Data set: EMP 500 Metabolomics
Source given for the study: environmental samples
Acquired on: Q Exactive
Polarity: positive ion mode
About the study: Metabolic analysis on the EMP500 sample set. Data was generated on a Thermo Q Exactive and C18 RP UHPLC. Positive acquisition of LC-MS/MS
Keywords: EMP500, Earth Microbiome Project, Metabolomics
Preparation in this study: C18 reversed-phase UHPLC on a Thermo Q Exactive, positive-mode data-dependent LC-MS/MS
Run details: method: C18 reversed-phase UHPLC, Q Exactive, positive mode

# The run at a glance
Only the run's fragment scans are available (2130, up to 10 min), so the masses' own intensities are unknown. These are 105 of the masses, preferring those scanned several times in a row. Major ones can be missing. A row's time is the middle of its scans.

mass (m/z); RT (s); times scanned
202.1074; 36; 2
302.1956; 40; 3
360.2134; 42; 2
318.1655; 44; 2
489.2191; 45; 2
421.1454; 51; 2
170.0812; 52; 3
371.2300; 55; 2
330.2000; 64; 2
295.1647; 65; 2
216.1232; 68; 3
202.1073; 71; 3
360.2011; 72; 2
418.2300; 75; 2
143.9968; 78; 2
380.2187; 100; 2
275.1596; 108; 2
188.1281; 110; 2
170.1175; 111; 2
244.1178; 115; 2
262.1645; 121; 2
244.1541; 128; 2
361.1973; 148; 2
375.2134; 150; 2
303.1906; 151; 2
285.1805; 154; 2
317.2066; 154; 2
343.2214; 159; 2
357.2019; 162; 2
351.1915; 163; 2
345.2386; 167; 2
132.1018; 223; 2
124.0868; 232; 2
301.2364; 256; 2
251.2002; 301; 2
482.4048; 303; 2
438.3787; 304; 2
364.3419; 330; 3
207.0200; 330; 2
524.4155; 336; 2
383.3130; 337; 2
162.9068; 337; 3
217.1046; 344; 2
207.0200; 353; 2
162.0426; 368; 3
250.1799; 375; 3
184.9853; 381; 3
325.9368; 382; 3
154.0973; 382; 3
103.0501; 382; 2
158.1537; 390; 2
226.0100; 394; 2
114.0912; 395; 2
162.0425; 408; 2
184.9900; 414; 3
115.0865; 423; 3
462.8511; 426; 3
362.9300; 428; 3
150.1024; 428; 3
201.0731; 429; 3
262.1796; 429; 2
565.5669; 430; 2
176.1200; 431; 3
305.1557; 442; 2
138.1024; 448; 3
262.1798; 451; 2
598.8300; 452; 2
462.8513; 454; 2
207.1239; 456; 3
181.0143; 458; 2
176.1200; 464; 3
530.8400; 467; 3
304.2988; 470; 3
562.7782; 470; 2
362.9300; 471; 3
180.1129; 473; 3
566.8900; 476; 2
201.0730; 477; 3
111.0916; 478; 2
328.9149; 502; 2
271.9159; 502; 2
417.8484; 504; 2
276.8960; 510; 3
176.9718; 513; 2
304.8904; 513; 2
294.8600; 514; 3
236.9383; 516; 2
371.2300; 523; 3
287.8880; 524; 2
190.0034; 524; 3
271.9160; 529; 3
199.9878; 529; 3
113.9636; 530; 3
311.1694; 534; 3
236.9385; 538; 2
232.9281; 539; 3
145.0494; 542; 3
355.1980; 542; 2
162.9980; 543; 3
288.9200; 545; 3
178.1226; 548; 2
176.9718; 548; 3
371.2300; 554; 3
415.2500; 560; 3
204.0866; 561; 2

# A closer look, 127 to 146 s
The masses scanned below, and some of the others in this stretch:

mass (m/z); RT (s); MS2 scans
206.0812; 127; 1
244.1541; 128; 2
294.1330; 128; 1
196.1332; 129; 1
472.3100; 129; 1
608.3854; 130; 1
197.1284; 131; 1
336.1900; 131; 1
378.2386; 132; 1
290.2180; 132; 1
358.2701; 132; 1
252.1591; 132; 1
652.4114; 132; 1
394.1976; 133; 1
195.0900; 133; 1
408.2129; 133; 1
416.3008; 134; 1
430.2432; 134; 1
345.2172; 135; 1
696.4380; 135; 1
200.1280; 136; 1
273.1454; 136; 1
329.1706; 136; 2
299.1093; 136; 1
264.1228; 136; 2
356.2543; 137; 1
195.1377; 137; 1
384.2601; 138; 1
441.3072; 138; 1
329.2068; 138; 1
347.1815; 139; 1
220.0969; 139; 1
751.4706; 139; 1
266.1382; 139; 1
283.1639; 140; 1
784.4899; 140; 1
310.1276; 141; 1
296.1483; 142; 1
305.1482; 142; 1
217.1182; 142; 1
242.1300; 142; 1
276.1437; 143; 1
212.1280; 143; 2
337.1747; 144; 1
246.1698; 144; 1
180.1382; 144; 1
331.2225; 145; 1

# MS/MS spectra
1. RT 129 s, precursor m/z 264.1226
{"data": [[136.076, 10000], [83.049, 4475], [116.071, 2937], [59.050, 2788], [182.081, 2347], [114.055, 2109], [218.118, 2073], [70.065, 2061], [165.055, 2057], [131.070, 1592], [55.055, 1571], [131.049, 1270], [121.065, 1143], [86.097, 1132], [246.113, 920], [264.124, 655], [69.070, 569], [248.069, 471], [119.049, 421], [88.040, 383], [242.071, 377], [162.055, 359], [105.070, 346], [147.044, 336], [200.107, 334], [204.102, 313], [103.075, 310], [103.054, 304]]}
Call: [M+H]+ of C14H17NO4, probably CCC=CC(=O)NC(Cc1ccc(O)cc1)C(=O)O.
Candidates for C14H17NO4 [M+H]+, with the chance of each: 0.81 CCC=CC(=O)NC(Cc1ccc(O)cc1)C(=O)O; 0.19 none of these
Peak assignments: 55.055 C4H7+; 59.050 C3H7O+; 69.070 C5H9+ (C9H9NO4 lost); 70.065 C4H8N+ (C10H10O4 lost); 83.049 C5H7O+ (C9H11NO3 lost); 86.097 C5H12N+ (C9H6O4 lost); 114.055 C5H8NO2+ (C9H10O2 lost); 116.071 C5H10NO2+ (C9H8O2 lost); 119.049 C8H7O+ (C6H11NO3 lost); 121.065 C8H9O+ (C6H9NO3 lost); 131.049 C9H7O+ (C5H11NO3 lost); 131.070 C6H11O3+ (C8H7NO lost); 136.076 C8H10NO+ tyrosine immonium; 165.055 C9H9O3+ (C5H9NO lost); 182.081 C9H12NO3+ (C5H6O lost); 218.118 C13H16NO2+ (CH2O2 lost); 246.113 C14H16NO3+ (H2O lost); 264.124 C14H18NO4+ (precursor)

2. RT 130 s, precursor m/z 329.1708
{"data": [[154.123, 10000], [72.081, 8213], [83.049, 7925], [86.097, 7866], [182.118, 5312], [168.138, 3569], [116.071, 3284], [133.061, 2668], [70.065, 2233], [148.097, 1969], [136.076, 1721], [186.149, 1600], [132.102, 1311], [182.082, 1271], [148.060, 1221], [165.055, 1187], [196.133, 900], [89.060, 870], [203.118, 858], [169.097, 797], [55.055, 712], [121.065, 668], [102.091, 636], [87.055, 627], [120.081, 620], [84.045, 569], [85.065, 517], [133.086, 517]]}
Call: Likely formula C15H24N2O6 ([M+H]+, ion C15H25N2O6+).
Peak assignments: 55.055 C4H7+; 70.065 C4H8N+; 72.081 C4H10N+; 83.049 C5H7O+; 84.045 C4H6NO+; 85.065 C5H9O+; 86.097 C5H12N+; 87.055 C3H7N2O+; 89.060 C4H9O2+; 102.091 C5H12NO+; 116.071 C5H10NO2+; 120.081 C8H10N+; 121.065 C8H9O+; 132.102 C6H14NO2+ (C9H11NO4 lost); 133.061 C4H9N2O3+ (C11H16O3 lost); 133.086 C6H13O3+ (C9H12N2O3 lost); 136.076 C8H10NO+ (C7H15NO5 lost); 148.060 C5H10NO4+ (C10H15NO2 lost); 148.097 C6H14NO3+ (C9H11NO3 lost); 154.123 C9H16NO+ (C6H9NO5 lost); 165.055 C9H9O3+ (C6H16N2O3 lost); 168.138 C10H18NO+ (C5H7NO5 lost); 169.097 C8H13N2O2+ (C7H12O4 lost); 182.082 C9H12NO3+ (C6H13NO3 lost); 182.118 C10H16NO2+ (C5H9NO4 lost); 186.149 C10H20NO2+ (C5H5NO4 lost); 196.133 C11H18NO2+ (C4H7NO4 lost); 203.118 C12H15N2O+

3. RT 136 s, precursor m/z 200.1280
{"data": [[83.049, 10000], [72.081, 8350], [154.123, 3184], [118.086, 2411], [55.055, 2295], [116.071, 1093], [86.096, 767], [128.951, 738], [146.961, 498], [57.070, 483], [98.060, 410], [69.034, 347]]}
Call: Likely formula C10H17NO3 ([M+H]+, ion C10H18NO3+). Class: Carboxylic acids and derivatives.
Peak assignments: 55.055 C4H7+ (C6H11NO3 lost); 57.070 C4H9+ (C6H9NO3 lost); 72.081 C4H10N+ (C6H8O3 lost); 83.049 C5H7O+ (C5H11NO2 lost); 86.096 C5H12N+ (C5H6O3 lost); 98.060 C5H8NO+ (C5H10O2 lost); 116.071 C5H10NO2+ (C5H8O lost); 118.086 C5H12NO2+ (C5H6O lost); 154.123 C9H16NO+ (CH2O2 lost)

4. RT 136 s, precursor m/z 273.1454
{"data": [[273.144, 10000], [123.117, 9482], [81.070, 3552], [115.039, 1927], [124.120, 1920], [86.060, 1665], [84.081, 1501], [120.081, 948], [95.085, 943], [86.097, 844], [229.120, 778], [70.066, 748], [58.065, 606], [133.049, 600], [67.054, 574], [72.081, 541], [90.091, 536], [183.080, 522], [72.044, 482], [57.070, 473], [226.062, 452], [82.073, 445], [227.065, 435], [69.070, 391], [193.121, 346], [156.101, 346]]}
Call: Likely formula C12H20N2O5 ([M+H]+, ion C12H21N2O5+). A better scan would help confirm this.
Peak assignments: 57.070 C4H9+; 58.065 C3H8N+; 67.054 C5H7+; 69.070 C5H9+; 70.066 C4H8N+; 72.044 C3H6NO+; 72.081 C4H10N+; 81.070 C6H9+ (C6H12N2O5 lost); 84.081 C5H10N+ (C7H11NO5 lost); 86.060 C4H8NO+ (C8H13NO4 lost); 86.097 C5H12N+ (C7H9NO5 lost); 90.091 C4H12NO+ (C8H9NO4 lost); 95.085 C7H11+ (C5H10N2O5 lost); 115.039 C5H7O3+ (C7H14N2O2 lost); 120.081 C8H10N+ (C4H11NO5 lost); 123.117 C9H15+ (C3H6N2O5 lost); 133.049 C5H9O4+ (C7H12N2O lost); 229.120 C10H17N2O4+ (C2H4O lost); 273.144 C12H21N2O5+ (precursor)

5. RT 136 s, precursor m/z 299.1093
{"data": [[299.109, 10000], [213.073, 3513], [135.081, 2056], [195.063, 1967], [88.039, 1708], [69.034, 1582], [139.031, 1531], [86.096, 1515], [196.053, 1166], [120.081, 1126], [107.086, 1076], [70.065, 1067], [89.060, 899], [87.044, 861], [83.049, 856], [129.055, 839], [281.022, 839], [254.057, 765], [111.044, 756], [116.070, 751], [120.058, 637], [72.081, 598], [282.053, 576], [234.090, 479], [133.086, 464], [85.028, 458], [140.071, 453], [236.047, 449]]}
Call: By mass alone: 135.081 C9H11O+, 129.055 C6H9O3+, 116.070 C5H10NO2+, 107.086 C8H11+, 89.060 C4H9O2+, 88.039 C3H6NO2+, 87.044 C4H7O2+, 86.096 C5H12N+, 85.028 C4H5O2+, 83.049 C5H7O+, 72.081 C4H10N+, 70.065 C4H8N+, 69.034 C4H5O+. Possible markers: 89.060 (polyethylene glycol unit), 86.096 (leucine or isoleucine immonium), 70.065 (proline immonium).

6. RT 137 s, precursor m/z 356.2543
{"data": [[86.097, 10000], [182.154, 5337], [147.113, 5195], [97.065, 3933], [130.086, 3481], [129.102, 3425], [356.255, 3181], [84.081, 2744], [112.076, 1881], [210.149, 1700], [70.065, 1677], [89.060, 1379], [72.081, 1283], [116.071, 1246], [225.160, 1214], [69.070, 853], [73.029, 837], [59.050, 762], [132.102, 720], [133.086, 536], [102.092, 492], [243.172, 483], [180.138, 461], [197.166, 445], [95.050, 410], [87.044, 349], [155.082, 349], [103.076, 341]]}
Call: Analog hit: isoleucylisoleucyllysine | CCC(C)C(N)C(=O)NC(C(=O)NC(CCCCN)C(=O)O)C(C)CC | [M+H]+ | delta -17.0265 | -H3N. That gives C18H34N3O4+. Treat the relationship as a lead only.
Peak assignments: 69.070 C5H9+; 70.065 C4H8N+; 72.081 C4H10N+; 84.081 C5H10N+; 86.097 C5H12N+; 112.076 C6H10NO+; 116.071 C5H10NO2+; 129.102 C6H13N2O+; 130.086 C6H12NO2+; 147.113 C6H15N2O2+; 182.154 C11H20NO+ (C7H14N2O3 lost); 210.149 C12H20NO2+ (C6H14N2O2 lost); 225.160 C12H21N2O2+ (C6H13NO2 lost); 356.255 C18H34N3O4+ (precursor)

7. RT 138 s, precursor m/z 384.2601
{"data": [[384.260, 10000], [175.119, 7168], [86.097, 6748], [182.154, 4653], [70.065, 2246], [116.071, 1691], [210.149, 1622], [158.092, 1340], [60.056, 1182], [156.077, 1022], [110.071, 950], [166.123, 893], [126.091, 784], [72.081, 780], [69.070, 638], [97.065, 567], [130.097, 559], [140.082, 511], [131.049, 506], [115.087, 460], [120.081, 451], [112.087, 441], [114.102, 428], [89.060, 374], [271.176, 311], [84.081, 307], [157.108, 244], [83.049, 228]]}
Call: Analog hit: leucylisoleucylarginine | CCC(C)C(NC(=O)C(N)CC(C)C)C(=O)NC(CCCN=C(N)N)C(=O)O | [M+H]+ | delta -17.0265 | -H3N. That gives C18H34N5O4+. Suggests ammonia lost, in the source or from an ammonium adduct. Treat the relationship as a lead only.
Peak assignments: 69.070 C5H9+; 70.065 C4H8N+; 72.081 C4H10N+; 84.081 C5H10N+; 86.097 C5H12N+; 110.071 C5H8N3+; 112.087 C5H10N3+; 115.087 C5H11N2O+; 116.071 C5H10NO2+; 120.081 C8H10N+; 130.097 C5H12N3O+; 140.082 C6H10N3O+; 156.077 C6H10N3O2+; 157.108 C6H13N4O+; 158.092 C6H12N3O2+; 175.119 C6H15N4O2+; 182.154 C11H20NO+; 210.149 C12H20NO2+ (C6H14N4O2 lost); 271.176 C12H23N4O3+ (C6H11NO lost); 384.260 C18H34N5O4+ (precursor)

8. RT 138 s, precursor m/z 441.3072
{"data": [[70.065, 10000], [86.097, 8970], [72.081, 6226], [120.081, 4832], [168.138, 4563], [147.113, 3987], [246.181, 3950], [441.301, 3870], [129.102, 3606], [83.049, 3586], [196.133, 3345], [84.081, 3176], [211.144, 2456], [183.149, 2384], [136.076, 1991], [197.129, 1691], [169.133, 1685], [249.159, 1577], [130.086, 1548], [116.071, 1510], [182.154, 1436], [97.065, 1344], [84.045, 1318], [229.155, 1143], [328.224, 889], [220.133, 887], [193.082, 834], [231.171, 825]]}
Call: Ion formula probably C22H41N4O5+.
Peak assignments: 70.065 C4H8N+; 72.081 C4H10N+; 83.049 C5H7O+; 84.045 C4H6NO+; 84.081 C5H10N+; 86.097 C5H12N+; 97.065 C6H9O+; 116.071 C5H10NO2+; 120.081 C8H10N+; 129.102 C6H13N2O+; 130.086 C6H12NO2+; 136.076 C8H10NO+; 147.113 C6H15N2O2+; 168.138 C10H18NO+; 169.133 C9H17N2O+; 182.154 C11H20NO+; 183.149 C10H19N2O+; 193.082 C6H13N2O5+; 196.133 C11H18NO2+; 197.129 C10H17N2O2+; 211.144 C11H19N2O2+; 220.133 C13H18NO2+; 229.155 C11H21N2O3+; 231.171 C11H23N2O3+; 246.181 C11H24N3O3+ (C11H17NO2 lost); 249.159 C14H21N2O2+ (C8H20N2O3 lost); 328.224 C16H30N3O4+ (C6H11NO lost)

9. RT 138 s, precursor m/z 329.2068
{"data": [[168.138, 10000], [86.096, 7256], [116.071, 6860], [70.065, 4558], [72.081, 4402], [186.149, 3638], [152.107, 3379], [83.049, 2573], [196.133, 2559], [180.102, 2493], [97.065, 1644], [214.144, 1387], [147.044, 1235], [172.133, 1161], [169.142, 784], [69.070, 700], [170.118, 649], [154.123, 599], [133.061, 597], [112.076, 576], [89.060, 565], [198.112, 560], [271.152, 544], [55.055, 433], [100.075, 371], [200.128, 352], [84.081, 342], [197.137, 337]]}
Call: Likely formula C16H28N2O5 ([M+H]+, ion C16H29N2O5+). Class: Carboxylic acids and derivatives.
Peak assignments: 55.055 C4H7+; 69.070 C5H9+; 70.065 C4H8N+; 72.081 C4H10N+; 83.049 C5H7O+; 86.096 C5H12N+; 89.060 C4H9O2+; 97.065 C6H9O+; 112.076 C6H10NO+; 116.071 C5H10NO2+; 133.061 C4H9N2O3+ (C12H20O2 lost); 147.044 C9H7O2+; 152.107 C9H14NO+ (C7H15NO4 lost); 154.123 C9H16NO+ (C7H13NO4 lost); 168.138 C10H18NO+ (C6H11NO4 lost); 170.118 C9H16NO2+ (C7H13NO3 lost); 172.133 C9H18NO2+ (C7H11NO3 lost); 180.102 C10H14NO2+ (C6H15NO3 lost); 186.149 C10H20NO2+ (C6H9NO3 lost); 196.133 C11H18NO2+ (C5H11NO3 lost); 198.112 C10H16NO3+ (C6H13NO2 lost); 214.144 C11H20NO3+ (C5H9NO2 lost)

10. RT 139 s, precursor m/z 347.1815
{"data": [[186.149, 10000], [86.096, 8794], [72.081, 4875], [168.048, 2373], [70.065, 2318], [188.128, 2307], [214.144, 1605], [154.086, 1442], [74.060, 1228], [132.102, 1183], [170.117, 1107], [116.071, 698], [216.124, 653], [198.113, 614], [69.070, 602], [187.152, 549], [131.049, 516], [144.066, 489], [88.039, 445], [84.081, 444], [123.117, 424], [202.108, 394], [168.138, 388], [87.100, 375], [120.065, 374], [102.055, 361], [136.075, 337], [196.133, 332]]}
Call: Likely formula C15H26N2O7 ([M+H]+, ion C15H27N2O7+).
Peak assignments: 69.070 C5H9+; 70.065 C4H8N+; 72.081 C4H10N+; 74.060 C3H8NO+; 84.081 C5H10N+; 86.096 C5H12N+; 88.039 C3H6NO2+; 116.071 C5H10NO2+; 123.117 C9H15+; 131.049 C9H7O+; 132.102 C6H14NO2+; 144.066 C6H10NO3+; 154.086 C8H12NO2+ (C7H15NO5 lost); 170.117 C9H16NO2+ (C6H11NO5 lost); 186.149 C10H20NO2+ (C5H7NO5 lost); 188.128 C9H18NO3+ (C6H9NO4 lost); 198.113 C10H16NO3+ (C5H11NO4 lost); 214.144 C11H20NO3+ (C4H7NO4 lost); 216.124 C10H18NO4+ (C5H9NO3 lost)

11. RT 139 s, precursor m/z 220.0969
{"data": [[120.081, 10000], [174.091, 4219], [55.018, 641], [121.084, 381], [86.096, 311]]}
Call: Ion formula C12H14NO3+; adduct and structure open.
Peak assignments: 55.018 C3H3O+ (C9H11NO2 lost); 120.081 C8H10N+ (C4H4O3 lost); 174.091 C11H12NO+ (CH2O2 lost)

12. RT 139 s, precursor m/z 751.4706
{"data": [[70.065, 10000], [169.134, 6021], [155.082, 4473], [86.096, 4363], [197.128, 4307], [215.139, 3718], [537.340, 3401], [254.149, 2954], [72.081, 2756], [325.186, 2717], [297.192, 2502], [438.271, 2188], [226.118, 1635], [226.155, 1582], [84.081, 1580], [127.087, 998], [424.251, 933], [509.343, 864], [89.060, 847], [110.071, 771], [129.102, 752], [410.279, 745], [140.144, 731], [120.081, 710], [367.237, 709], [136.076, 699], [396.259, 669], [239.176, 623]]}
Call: Likely formula C36H62N8O9 ([M+H]+, ion C36H63N8O9+). Class: Polypeptides.
Peak assignments: 70.065 C4H8N+; 72.081 C4H10N+; 84.081 C5H10N+; 86.096 C5H12N+; 110.071 C5H8N3+; 120.081 C8H10N+; 127.087 C6H11N2O+; 129.102 C6H13N2O+; 136.076 C8H10NO+; 140.144 C9H18N+; 155.082 C7H11N2O2+; 169.134 C9H17N2O+; 197.128 C10H17N2O2+; 215.139 C10H19N2O3+; 226.118 C10H16N3O3+; 226.155 C11H20N3O2+; 239.176 C13H23N2O2+; 424.251 C15H34N7O7+

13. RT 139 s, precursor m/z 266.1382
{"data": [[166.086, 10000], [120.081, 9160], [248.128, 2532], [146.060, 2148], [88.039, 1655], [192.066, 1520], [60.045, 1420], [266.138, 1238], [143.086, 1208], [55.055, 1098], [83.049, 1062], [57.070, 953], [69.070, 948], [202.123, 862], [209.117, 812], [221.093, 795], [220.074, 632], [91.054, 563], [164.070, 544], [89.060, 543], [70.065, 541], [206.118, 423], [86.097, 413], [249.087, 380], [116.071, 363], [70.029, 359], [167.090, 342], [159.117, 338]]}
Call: Ion formula C14H20NO4+; adduct and structure open. Class: Carboxylic acids and derivatives.
Peak assignments: 55.055 C4H7+; 57.070 C4H9+; 60.045 C2H6NO+; 69.070 C5H9+ (C9H11NO4 lost); 70.065 C4H8N+ (C10H12O4 lost); 83.049 C5H7O+ (C9H13NO3 lost); 86.097 C5H12N+ (C9H8O4 lost); 88.039 C3H6NO2+ (C11H14O2 lost); 91.054 C7H7+ (C7H13NO4 lost); 120.081 C8H10N+ (C6H10O4 lost); 143.086 C11H11+ (C3H9NO4 lost); 146.060 C9H8NO+ (C5H12O3 lost); 164.070 C9H10NO2+ (C5H10O2 lost); 166.086 C9H12NO2+ (C5H8O2 lost); 192.066 C10H10NO3+ (C4H10O lost); 202.123 C13H16NO+ (CH2O2 + H2O lost); 206.118 C12H16NO2+ (C2H4O2 lost); 209.117 C12H17O3+ (C2H3NO lost); 248.128 C14H18NO3+ (H2O lost); 266.138 C14H20NO4+ (precursor)

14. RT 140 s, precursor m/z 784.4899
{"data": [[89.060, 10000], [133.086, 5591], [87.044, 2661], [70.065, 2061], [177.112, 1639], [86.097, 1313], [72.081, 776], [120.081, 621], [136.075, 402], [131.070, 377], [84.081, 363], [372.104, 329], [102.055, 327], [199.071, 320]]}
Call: Ion formula C34H74NO18+; adduct and structure open.
Peak assignments: 87.044 C4H7O2+; 89.060 C4H9O2+; 133.086 C6H13O3+; 177.112 C8H17O4+

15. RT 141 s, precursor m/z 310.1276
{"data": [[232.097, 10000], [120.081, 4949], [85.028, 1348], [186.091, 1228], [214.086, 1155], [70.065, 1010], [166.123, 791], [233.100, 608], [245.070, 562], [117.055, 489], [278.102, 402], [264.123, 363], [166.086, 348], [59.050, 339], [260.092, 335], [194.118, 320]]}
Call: Likely formula C15H19NO6 ([M+H]+, ion C15H20NO6+). Class: Carboxylic acids and derivatives.
Peak assignments: 70.065 C4H8N+; 85.028 C4H5O2+; 117.055 C5H9O3+ (C10H11NO3 lost); 120.081 C8H10N+ (C7H10O6 lost); 166.123 C10H16NO+ (C5H4O5 lost); 186.091 C12H12NO+ (C3H8O5 lost); 214.086 C13H12NO2+; 232.097 C13H14NO3+ (C2H6O3 lost); 278.102 C14H16NO5+ (CH4O lost)

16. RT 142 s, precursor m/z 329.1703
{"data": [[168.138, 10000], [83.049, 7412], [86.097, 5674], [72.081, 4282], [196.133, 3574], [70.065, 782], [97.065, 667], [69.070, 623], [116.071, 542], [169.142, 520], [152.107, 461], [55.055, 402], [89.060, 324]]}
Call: Likely formula C15H24N2O6 ([M+H]+, ion C15H25N2O6+).
Peak assignments: 55.055 C4H7+; 69.070 C5H9+; 70.065 C4H8N+; 72.081 C4H10N+; 83.049 C5H7O+; 86.097 C5H12N+; 97.065 C6H9O+; 116.071 C5H10NO2+; 152.107 C9H14NO+ (C6H11NO5 lost); 168.138 C10H18NO+ (C5H7NO5 lost); 196.133 C11H18NO2+ (C4H7NO4 lost)

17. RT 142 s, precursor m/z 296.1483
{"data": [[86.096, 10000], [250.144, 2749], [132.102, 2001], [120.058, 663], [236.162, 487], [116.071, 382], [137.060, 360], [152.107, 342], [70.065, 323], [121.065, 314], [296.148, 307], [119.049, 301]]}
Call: Ion formula probably C13H23NNaO5+. Another ion of the same compound would help confirm this.
Peak assignments: 86.096 C5H12N+; 132.102 C6H14NO2+ (C7H9NaO3 lost); 296.148 C13H23NNaO5+ (precursor)

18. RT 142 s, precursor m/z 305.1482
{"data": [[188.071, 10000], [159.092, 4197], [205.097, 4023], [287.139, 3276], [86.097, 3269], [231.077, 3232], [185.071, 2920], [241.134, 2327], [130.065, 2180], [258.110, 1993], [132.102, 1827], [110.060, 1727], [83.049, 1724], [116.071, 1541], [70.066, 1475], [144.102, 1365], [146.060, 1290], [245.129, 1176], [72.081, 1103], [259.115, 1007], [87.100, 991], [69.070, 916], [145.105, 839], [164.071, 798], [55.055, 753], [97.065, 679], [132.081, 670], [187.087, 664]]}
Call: Mass differences fit H2O to 287.139, C6H10O4 to 159.092. Tentative formulas, best first: C16H21N2O4+, score 0.81. Top candidate: [M+H]+ of C16H20N2O4. Assuming C16H21N2O4+: peaks explained: 287.139 C16H19N2O3+, 245.129 C14H17N2O2+, 241.134 C15H17N2O+, 231.077 C12H11N2O3+, 205.097 C11H13N2O2+, 188.071 C11H10NO2+, 187.087 C11H11N2O+, 185.071 C11H9N2O+, 164.071 C9H10NO2+, 159.092 C10H11N2+, 146.060 C9H8NO+, 144.102 C7H14NO2+, 132.102 C6H14NO2+, 132.081 C9H10N+, 130.065 C9H8N+, 116.071 C5H10NO2+, 110.060 C6H8NO+, 97.065 C6H9O+, 86.097 C5H12N+, 83.049 C5H7O+, 72.081 C4H10N+, 70.066 C4H8N+, 69.070 C5H9+, 55.055 C4H7+. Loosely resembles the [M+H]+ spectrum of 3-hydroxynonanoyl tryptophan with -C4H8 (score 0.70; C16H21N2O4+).

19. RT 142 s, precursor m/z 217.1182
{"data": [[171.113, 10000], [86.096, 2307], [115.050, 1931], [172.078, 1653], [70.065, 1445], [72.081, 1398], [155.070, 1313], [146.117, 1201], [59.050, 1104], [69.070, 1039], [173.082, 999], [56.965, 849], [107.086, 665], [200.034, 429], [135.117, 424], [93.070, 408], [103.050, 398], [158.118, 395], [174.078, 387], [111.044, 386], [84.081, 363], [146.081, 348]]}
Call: Likely formula C9H16N2O4 ([M+H]+, ion C9H17N2O4+). Class: Carboxylic acids and derivatives.
Peak assignments: 59.050 C3H7O+ (C6H10N2O3 lost); 69.070 C5H9+ (C4H8N2O4 lost); 70.065 C4H8N+ (C5H9NO4 lost); 72.081 C4H10N+ (C5H7NO4 lost); 86.096 C5H12N+ (C4H5NO4 lost); 93.070 C7H9+ (C2H8N2O4 lost); 107.086 C8H11+ (CH6N2O4 lost); 115.050 C4H7N2O2+ (C5H10O2 lost); 146.117 C7H16NO2+ (C2HNO2 lost); 155.070 C8H11O3+ (CH6N2O lost); 171.113 C8H15N2O2+ (CH2O2 lost); 173.082 C8H13O4+ (CH4N2 lost)

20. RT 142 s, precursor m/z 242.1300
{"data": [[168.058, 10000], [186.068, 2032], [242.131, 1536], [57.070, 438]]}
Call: Best structure, with high confidence: threo-Dihydrobupropion, CC(NC(C)(C)C)C(O)c1cccc(Cl)c1 (C13H20ClNO, [M+H]+).
Candidates for C13H20ClNO [M+H]+, with the chance of each: 0.96 threo-Dihydrobupropion, CC(NC(C)(C)C)C(O)c1cccc(Cl)c1; 0.04 none of these
Peak assignments: 57.070 C4H9+ (C9H12ClNO lost); 168.058 C9H11ClN+ (C4H10O lost); 186.068 C9H13ClNO+ (C4H8 lost); 242.131 C13H21ClNO+ (precursor)

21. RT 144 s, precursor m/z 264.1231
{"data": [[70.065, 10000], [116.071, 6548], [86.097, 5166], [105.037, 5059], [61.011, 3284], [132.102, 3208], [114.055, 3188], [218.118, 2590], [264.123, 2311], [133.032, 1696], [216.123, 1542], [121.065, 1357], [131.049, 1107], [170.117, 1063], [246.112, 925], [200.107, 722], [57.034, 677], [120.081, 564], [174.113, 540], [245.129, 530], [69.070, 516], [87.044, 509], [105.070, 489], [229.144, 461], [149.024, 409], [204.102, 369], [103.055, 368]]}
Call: Tentatively O=C(O)C1CCCN1C(=O)C(O)Cc1ccccc1 (C14H17NO4, [M+H]+). Class: Carboxylic acids and derivatives.
Candidates for C14H17NO4 [M+H]+, with the chance of each: 0.65 O=C(O)C1CCCN1C(=O)C(O)Cc1ccccc1; 0.35 none of these
Peak assignments: 57.034 C3H5O+; 69.070 C5H9+ (C9H9NO4 lost); 70.065 C4H8N+ (C10H10O4 lost); 86.097 C5H12N+ (C9H6O4 lost); 87.044 C4H7O2+ (C10H11NO2 lost); 105.070 C8H9+ (C6H9NO4 lost); 114.055 C5H8NO2+ (C9H10O2 lost); 116.071 C5H10NO2+ (C9H8O2 lost); 120.081 C8H10N+ (C6H8O4 lost); 121.065 C8H9O+ (C6H9NO3 lost); 131.049 C9H7O+ (C5H11NO3 lost); 132.102 C6H14NO2+ (C8H4O2 lost); 149.024 C8H5O3+ (C6H13NO lost); 200.107 C13H14NO+ (CH2O2 + H2O lost); 218.118 C13H16NO2+ (CH2O2 lost); 246.112 C14H16NO3+ (H2O lost); 264.123 C14H18NO4+ (precursor)

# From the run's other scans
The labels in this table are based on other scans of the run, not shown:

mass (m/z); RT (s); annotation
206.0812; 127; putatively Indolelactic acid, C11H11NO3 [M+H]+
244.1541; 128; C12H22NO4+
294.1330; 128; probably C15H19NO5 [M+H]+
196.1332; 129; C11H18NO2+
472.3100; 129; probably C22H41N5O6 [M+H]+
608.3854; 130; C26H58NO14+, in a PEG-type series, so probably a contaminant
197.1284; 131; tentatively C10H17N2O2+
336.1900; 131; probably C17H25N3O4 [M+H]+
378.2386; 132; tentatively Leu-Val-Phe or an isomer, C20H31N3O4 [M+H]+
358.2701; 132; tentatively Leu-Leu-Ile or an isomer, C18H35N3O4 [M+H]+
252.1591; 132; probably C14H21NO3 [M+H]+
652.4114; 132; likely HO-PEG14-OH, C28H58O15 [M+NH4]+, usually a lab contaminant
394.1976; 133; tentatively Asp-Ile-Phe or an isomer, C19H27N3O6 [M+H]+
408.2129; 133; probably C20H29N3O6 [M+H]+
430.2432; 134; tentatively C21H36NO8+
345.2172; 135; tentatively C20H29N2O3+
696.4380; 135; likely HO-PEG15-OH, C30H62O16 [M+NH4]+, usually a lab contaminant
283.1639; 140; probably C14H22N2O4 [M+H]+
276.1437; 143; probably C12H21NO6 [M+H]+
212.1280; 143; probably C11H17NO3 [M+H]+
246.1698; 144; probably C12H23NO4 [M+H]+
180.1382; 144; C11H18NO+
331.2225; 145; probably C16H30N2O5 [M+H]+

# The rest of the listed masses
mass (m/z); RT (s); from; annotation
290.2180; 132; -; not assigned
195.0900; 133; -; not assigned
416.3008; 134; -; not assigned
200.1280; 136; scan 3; probably C10H17NO3 [M+H]+
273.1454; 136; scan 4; probably C12H20N2O5 [M+H]+
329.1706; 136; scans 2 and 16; probably C15H24N2O6 [M+H]+
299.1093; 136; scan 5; not assigned
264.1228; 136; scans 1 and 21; likely CCC=CC(=O)NC(Cc1ccc(O)cc1)C(=O)O, C14H17NO4 [M+H]+
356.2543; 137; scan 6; C18H34N3O4+
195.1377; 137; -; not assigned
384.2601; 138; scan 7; C18H34N5O4+
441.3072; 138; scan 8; tentatively C22H41N4O5+
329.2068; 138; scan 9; probably C16H28N2O5 [M+H]+
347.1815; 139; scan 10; probably C15H26N2O7 [M+H]+
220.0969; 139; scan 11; C12H14NO3+
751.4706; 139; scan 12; probably C36H62N8O9 [M+H]+
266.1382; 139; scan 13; C14H20NO4+
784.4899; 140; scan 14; C34H74NO18+
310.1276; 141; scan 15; probably C15H19NO6 [M+H]+
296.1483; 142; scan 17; tentatively C13H23NNaO5+
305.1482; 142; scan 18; not assigned
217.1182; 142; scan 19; probably C9H16N2O4 [M+H]+
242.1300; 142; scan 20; threo-Dihydrobupropion, C13H20ClNO [M+H]+
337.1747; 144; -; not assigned